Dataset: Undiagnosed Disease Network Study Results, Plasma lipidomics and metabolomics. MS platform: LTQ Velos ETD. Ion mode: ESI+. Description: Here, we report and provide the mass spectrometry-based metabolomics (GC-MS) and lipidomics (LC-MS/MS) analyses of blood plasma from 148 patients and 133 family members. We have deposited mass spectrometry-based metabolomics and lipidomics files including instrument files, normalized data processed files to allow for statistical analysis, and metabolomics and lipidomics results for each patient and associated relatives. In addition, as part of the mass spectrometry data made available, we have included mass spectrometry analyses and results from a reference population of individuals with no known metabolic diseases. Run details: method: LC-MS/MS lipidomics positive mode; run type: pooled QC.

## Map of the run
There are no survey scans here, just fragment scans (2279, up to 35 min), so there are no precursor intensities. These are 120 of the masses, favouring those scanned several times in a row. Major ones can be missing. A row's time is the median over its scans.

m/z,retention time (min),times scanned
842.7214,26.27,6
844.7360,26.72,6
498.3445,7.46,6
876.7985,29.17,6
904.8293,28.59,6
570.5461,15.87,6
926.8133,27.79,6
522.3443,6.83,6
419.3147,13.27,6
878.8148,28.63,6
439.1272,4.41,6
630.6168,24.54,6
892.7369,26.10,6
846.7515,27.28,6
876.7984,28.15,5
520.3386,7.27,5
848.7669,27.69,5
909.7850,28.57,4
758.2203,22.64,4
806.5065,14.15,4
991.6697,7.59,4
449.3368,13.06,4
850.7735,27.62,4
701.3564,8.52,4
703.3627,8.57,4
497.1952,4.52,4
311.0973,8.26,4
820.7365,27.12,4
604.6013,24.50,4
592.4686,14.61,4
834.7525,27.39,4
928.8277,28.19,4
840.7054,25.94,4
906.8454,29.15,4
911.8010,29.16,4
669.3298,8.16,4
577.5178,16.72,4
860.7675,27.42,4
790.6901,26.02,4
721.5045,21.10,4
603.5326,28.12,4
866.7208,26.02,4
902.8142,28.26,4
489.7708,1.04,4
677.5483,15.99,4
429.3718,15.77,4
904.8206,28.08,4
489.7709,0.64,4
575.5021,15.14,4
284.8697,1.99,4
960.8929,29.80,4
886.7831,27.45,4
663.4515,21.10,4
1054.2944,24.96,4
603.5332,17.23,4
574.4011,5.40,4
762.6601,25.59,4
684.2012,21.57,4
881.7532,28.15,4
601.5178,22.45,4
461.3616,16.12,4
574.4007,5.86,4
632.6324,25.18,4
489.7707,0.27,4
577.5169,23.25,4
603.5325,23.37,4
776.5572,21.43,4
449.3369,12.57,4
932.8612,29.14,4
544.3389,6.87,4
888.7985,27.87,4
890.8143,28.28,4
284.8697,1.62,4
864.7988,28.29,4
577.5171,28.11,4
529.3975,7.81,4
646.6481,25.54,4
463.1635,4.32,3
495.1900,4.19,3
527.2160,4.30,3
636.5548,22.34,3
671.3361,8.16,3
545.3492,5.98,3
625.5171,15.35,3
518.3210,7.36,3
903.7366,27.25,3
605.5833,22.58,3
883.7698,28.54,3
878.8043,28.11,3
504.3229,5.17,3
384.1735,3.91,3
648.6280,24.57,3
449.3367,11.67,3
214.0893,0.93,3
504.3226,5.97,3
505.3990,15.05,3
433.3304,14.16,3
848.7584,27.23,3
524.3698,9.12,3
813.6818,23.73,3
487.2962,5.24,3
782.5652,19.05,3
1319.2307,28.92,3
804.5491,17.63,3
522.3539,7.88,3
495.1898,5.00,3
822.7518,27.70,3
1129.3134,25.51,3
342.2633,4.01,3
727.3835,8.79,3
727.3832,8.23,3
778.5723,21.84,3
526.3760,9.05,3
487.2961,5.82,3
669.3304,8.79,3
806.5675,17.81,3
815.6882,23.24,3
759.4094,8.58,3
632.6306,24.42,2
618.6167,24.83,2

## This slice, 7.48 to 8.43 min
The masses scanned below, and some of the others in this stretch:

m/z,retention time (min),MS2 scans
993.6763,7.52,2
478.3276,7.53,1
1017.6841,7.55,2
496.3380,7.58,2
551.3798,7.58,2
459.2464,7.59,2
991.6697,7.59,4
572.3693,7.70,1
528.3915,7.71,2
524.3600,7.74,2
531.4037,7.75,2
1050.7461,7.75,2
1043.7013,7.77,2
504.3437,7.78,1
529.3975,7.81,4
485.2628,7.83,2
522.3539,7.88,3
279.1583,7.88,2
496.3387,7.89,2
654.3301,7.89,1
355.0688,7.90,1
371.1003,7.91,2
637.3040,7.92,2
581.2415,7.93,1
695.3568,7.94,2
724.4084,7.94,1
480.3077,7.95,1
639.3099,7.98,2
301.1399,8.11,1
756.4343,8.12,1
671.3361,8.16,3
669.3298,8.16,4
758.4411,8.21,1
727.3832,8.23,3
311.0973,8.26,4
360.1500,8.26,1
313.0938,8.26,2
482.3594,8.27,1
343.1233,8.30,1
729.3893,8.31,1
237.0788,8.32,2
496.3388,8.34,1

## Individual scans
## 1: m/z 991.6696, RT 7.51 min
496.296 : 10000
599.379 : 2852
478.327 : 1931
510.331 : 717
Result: Composition C48H101N2O14P2+; not identified further. This scan alone may not settle the call. (p = 0.96).
Assigned peaks:
478.327 C24H49NO6P+

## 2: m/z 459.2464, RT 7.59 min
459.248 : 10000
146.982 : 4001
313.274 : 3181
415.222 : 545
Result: Tentatively C=COP(=O)(O)OCC(O)COC(=O)CCCCCCCCCCCCCCC or a related isomer (C21H41O7P, [M+Na]+). (p = 0.51). Class: Glycerophospholipids.
Assigned peaks:
146.982 C2H5NaO4P+
313.274 C19H37O3+ (loss of C2H4NaO4P)
459.248 precursor
Possible structures for C21H41O7P [M+Na]+ (probability):
C=COP(=O)(O)OCC(O)COC(=O)CCCCCCCCCCCCCCC (0.25)
CCCCCCCCCCCCCCCC(=O)OCC(O)COP1(=O)OCCO1 (in silico) (0.10)
something else (0.65)

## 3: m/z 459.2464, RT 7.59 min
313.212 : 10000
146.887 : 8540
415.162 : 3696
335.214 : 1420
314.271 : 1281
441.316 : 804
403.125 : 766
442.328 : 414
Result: Best ion formula, uncertain: C21H41NaO7P+. This scan alone may not settle the call.

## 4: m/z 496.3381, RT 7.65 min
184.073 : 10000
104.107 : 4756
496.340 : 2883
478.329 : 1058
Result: Lipid: LPC 16:0 (C24H50NO7P, [M+H]+).
Assigned peaks:
104.107 C5H14NO+
184.073 C5H15NO4P+
478.329 C24H49NO6P+ (loss of H2O)
496.340 precursor

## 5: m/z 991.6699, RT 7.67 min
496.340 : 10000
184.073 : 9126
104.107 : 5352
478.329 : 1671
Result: Comes out with scan 4, and the two masses fit one molecule, C24H50NO7P, as [M+H]+ there and [2M+H]+ here. So this ion is probably C48H101N2O14P2+.
Assigned peaks:
104.107 C5H14NO+
184.073 C5H15NO4P+

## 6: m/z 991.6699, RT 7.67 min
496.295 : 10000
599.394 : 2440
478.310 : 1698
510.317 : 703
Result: Comes out with scan 4, and the two masses fit one molecule, C24H50NO7P, as [M+H]+ there and [2M+H]+ here. The ion is then C48H101N2O14P2+.

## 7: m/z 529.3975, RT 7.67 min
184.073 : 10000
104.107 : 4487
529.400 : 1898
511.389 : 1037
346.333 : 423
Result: Mass differences fit H2O to 511.389. Formula candidates: C32H53N2O4+ 0.82. If right, neutral C32H52N2O4, [M+H]+. If C32H53N2O4+: peaks explained: 511.389 C32H51N2O3+, 104.107 C5H14NO+. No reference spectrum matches.

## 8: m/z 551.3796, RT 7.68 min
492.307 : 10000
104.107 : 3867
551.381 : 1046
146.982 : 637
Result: Mass differences fit C3H9N to 492.307. Small ions: 104.107 C5H14NO+. No confident formula. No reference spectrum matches.

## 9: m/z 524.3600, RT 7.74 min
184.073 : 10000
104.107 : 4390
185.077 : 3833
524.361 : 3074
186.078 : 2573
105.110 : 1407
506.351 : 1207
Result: Composition C26H53NO7P+; not identified further. (p = 0.95) Class: Glycerophospholipids. What was isolated is the M+2 isotope of that ion.

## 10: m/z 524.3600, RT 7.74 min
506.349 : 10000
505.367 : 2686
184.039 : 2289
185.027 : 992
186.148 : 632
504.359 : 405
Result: Composition C26H53NO7P+; not identified further. What was isolated is the M+2 isotope of that ion.

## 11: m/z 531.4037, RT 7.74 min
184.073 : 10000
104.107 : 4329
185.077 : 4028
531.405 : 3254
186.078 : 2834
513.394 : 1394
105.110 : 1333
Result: Mass differences fit H2O to 513.394. Small ions: 104.107 C5H14NO+. No confident formula. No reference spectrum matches.

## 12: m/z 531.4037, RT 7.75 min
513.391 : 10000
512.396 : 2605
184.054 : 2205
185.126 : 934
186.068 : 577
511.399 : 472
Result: Best ion formula, uncertain: C33H55O5+. This scan alone may not settle the call. (p = 0.69).
Assigned peaks:
513.391 C33H53O4+ (loss of H2O)
Possible structures for C33H54O5 [M+H]+ (probability):
vitamin e succinate, Cc1c(C)c2c(c(C)c1OC(=O)CCC(=O)O)CCC(C)(CCCC(C)CCCC(C)CCCC(C)C)O2 (0.21)
something else (0.79)

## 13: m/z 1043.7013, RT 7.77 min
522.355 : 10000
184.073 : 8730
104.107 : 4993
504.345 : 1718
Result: Composition C52H105N2O14P2+; not identified further. (p = 0.99). Class: Glycerophospholipids.
Assigned peaks:
104.107 C5H14NO+
184.073 C5H15NO4P+

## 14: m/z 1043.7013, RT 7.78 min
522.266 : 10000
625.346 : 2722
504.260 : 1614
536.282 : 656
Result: Composition C52H105N2O14P2+; not identified further. This scan alone may not settle the call. Some main peaks are unassigned, so the spectrum may be mixed.

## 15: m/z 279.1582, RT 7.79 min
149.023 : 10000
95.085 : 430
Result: Tentatively Dibutyl phthalate, CCCCOC(=O)c1ccccc1C(=O)OCCCC or a related isomer (C16H22O4, [M+H]+). (p = 0.52). Class: Benzene and substituted derivatives.
Assigned peaks:
95.085 C7H11+ (loss of C9H12O4)
149.023 C8H5O3+ (loss of C8H18O)

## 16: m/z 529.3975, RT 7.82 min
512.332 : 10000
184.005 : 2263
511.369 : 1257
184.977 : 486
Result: Best ion formula, uncertain: C32H53N2O4+. This scan alone may not settle the call. Some main peaks are unassigned, so the spectrum may be mixed.

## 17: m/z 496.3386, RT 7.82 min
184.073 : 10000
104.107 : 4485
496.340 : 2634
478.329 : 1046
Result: Lipid: LPC 16:0 (C24H50NO7P, [M+H]+).
Assigned peaks:
104.107 C5H14NO+
184.073 C5H15NO4P+
478.329 C24H49NO6P+ (loss of H2O)
496.340 precursor

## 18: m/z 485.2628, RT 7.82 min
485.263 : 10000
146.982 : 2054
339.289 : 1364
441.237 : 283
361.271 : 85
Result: Likely formula C23H43O7P ([M+Na]+, ion C23H43NaO7P+). (p = 0.95). Class: Glycerophospholipids.
Assigned peaks:
146.982 C2H5NaO4P+
339.289 C21H39O3+ (loss of C2H4NaO4P)
361.271 C21H38NaO3+ (loss of C2H5O4P)
441.237 C21H39NaO6P+ (loss of C2H4O)
485.263 precursor
Possible structures for C23H43O7P [M+Na]+ (probability):
CCCCCCCCC=CCCCCCCCC(=O)OCC(O)COP1(=O)OCCO1 (in silico) (0.17)
C=COP(=O)(O)OCC(O)COC(=O)CCCCCCCC=CCCCCCCCC (in silico) (0.03)
something else (0.80)

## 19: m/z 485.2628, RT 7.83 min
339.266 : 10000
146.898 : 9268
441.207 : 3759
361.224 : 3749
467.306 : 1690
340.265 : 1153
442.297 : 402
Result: Composition C23H43NaO7P+; not identified further. This scan alone may not settle the call.

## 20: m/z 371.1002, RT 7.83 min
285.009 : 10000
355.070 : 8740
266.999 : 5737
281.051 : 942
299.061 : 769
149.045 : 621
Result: Reads as siloxane background ion. This scan alone may not settle the call. (p = 0.93)

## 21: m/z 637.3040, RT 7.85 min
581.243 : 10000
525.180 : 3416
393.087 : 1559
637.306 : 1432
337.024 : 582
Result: Best ion formula, uncertain: C33H51O8P2+. Another ion of the same compound would help confirm this. (p = 0.67).
Assigned peaks:
337.024 C11H15O8P2+
393.087 C15H23O8P2+
525.180 C25H35O8P2+ (loss of C8H16)
581.243 C29H43O8P2+ (loss of C4H8)
637.306 precursor

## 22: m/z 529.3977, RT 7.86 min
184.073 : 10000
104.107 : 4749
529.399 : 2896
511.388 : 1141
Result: Mass differences fit H2O to 511.388. Formula candidates: C32H53N2O4+ 0.77; C25H58N2O7P+ 0.21. If right, neutral C32H52N2O4, [M+H]+. If C32H53N2O4+: fragment formulas: 511.388 C32H51N2O3+, 104.107 C5H14NO+. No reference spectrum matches.

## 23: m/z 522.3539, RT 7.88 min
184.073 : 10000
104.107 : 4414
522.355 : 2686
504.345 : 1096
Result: Level 3: LPC 18:1 | C26H52NO7P | [M+H]+.
Assigned peaks:
104.107 C5H14NO+
184.073 C5H15NO4P+
504.345 C26H51NO6P+ (loss of H2O)
522.355 precursor

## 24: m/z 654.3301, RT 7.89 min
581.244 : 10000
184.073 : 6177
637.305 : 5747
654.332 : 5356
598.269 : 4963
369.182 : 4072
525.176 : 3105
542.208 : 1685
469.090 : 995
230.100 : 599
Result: Best ion formula, uncertain: C33H54NO8P2+. This scan alone may not settle the call. (p = 0.79).
Assigned peaks:
184.073 C5H15NO4P+
369.182 C19H30O5P+
542.208 C25H38NO8P2+ (loss of C8H16)
581.244 C29H43O8P2+ (loss of C4H11N)
598.269 C29H46NO8P2+ (loss of C4H8)
637.305 C33H51O8P2+ (loss of NH3)
654.332 precursor

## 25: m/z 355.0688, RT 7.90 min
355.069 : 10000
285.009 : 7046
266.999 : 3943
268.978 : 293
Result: Reads as siloxane background ion. (p = 0.95)

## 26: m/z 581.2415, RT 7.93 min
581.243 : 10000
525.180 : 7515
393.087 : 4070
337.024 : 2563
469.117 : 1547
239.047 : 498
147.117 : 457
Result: Mass differences fit C4H8 to 525.180. Small ions: 147.117 C11H15+. Formula candidates: C29H43O8P2+ 0.16. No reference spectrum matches.

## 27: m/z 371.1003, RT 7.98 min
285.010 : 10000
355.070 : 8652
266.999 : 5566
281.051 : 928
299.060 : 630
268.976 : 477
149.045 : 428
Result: Reads as siloxane background ion. This scan alone may not settle the call. (p = 0.93)

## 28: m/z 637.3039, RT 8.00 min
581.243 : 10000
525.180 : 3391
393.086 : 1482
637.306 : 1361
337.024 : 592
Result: Best ion formula, uncertain: C33H51O8P2+. Another ion of the same compound would help confirm this. (p = 0.68).
Assigned peaks:
337.024 C11H15O8P2+
393.086 C15H23O8P2+
525.180 C25H35O8P2+ (loss of C8H16)
581.243 C29H43O8P2+ (loss of C4H8)
637.306 precursor

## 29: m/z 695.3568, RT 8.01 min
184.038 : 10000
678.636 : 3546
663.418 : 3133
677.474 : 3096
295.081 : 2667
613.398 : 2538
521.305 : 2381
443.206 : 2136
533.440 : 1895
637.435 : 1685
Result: Best ion formula, uncertain: C35H57N2O8P2+. Another ion of the same compound would help confirm this.

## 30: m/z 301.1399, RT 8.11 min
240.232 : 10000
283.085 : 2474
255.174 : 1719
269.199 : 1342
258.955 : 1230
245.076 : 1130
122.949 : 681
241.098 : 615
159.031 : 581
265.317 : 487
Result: Composition C16H22NaO4+; not identified further. Another ion of the same compound would help confirm this.

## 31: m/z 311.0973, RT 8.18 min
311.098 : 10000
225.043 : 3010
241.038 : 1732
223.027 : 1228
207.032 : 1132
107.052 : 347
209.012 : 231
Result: Reads as siloxane background ion. (p = 0.95)

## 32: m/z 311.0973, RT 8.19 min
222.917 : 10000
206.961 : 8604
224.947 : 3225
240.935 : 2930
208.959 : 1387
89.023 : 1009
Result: Reads as siloxane background ion. This scan alone may not settle the call. (p = 0.93)

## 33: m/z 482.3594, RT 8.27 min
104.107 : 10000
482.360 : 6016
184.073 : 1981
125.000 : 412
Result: Likely the lipid LPC O-16:0 (C24H52NO6P, [M+H]+). (p = 0.84).
Assigned peaks:
104.107 C5H14NO+
125.000 C2H6O4P+
184.073 C5H15NO4P+
482.360 precursor

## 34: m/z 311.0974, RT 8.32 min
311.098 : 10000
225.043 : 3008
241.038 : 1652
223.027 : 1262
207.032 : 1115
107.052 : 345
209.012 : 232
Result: Reads as siloxane background ion. (p = 0.95)

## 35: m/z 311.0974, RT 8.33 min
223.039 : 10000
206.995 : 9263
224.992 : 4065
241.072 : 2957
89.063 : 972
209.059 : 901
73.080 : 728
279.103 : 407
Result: Reads as siloxane background ion. This scan alone may not settle the call. (p = 0.93)

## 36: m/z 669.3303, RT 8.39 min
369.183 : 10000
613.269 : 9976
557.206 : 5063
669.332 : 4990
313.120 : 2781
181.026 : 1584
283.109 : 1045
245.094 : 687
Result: Mass differences fit C4H8 to 613.269. Formula candidates: C41H46N2NaO5+ 0.11. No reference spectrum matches.

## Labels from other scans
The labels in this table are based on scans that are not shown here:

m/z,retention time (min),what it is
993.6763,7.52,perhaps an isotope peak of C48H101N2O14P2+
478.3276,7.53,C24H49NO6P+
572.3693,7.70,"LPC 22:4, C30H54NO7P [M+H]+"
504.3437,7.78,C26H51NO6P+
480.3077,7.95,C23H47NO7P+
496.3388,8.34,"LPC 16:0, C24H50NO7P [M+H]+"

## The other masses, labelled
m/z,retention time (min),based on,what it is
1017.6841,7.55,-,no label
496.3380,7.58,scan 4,"LPC 16:0, C24H50NO7P [M+H]+"
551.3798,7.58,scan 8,no label
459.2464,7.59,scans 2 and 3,"tentatively C=COP(=O)(O)OCC(O)COC(=O)CCCCCCCCCCCCCCC or an isomer, C21H41O7P [M+Na]+"
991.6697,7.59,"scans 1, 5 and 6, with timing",probably [2M+H]+ of the molecule that gives 496.3380 (LPC 16:0)
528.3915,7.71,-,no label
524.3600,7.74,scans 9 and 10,perhaps an isotope peak of C26H53NO7P+
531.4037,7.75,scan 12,tentatively C33H55O5+
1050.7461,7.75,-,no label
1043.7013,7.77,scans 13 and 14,C52H105N2O14P2+
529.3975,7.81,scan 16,tentatively C32H53N2O4+ (the spectrum may be mixed)
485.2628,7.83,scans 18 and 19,probably C23H43O7P [M+Na]+
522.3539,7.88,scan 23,"LPC 18:1, C26H52NO7P [M+H]+"
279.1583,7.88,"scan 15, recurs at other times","tentatively Dibutyl phthalate or an isomer, C16H22O4 [M+H]+, usually a lab contaminant (perhaps background, or a peak's tail)"
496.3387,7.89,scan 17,"LPC 16:0, C24H50NO7P [M+H]+"
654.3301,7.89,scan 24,tentatively C33H54NO8P2+
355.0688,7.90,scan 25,probably a siloxane background ion
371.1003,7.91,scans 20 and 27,probably a siloxane background ion
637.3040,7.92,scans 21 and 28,tentatively C33H51O8P2+
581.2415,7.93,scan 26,no label
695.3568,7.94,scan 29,tentatively C35H57N2O8P2+
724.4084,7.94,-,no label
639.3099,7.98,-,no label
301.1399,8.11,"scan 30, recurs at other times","probably C16H22NaO4+ (perhaps background, or a peak's tail)"
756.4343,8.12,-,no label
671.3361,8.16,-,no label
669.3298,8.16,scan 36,no label
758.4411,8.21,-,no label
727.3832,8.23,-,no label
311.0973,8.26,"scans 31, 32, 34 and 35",probably a siloxane background ion
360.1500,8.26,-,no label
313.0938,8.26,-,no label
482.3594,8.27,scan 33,"likely LPC O-16:0, C24H52NO6P [M+H]+"
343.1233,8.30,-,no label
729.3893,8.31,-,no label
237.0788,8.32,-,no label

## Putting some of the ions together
- At 7.58 min, 2 masses probably come from one molecule, LPC 16:0 (C24H50NO7P): 496.3380 [M+H]+ and 991.6697 [2M+H]+.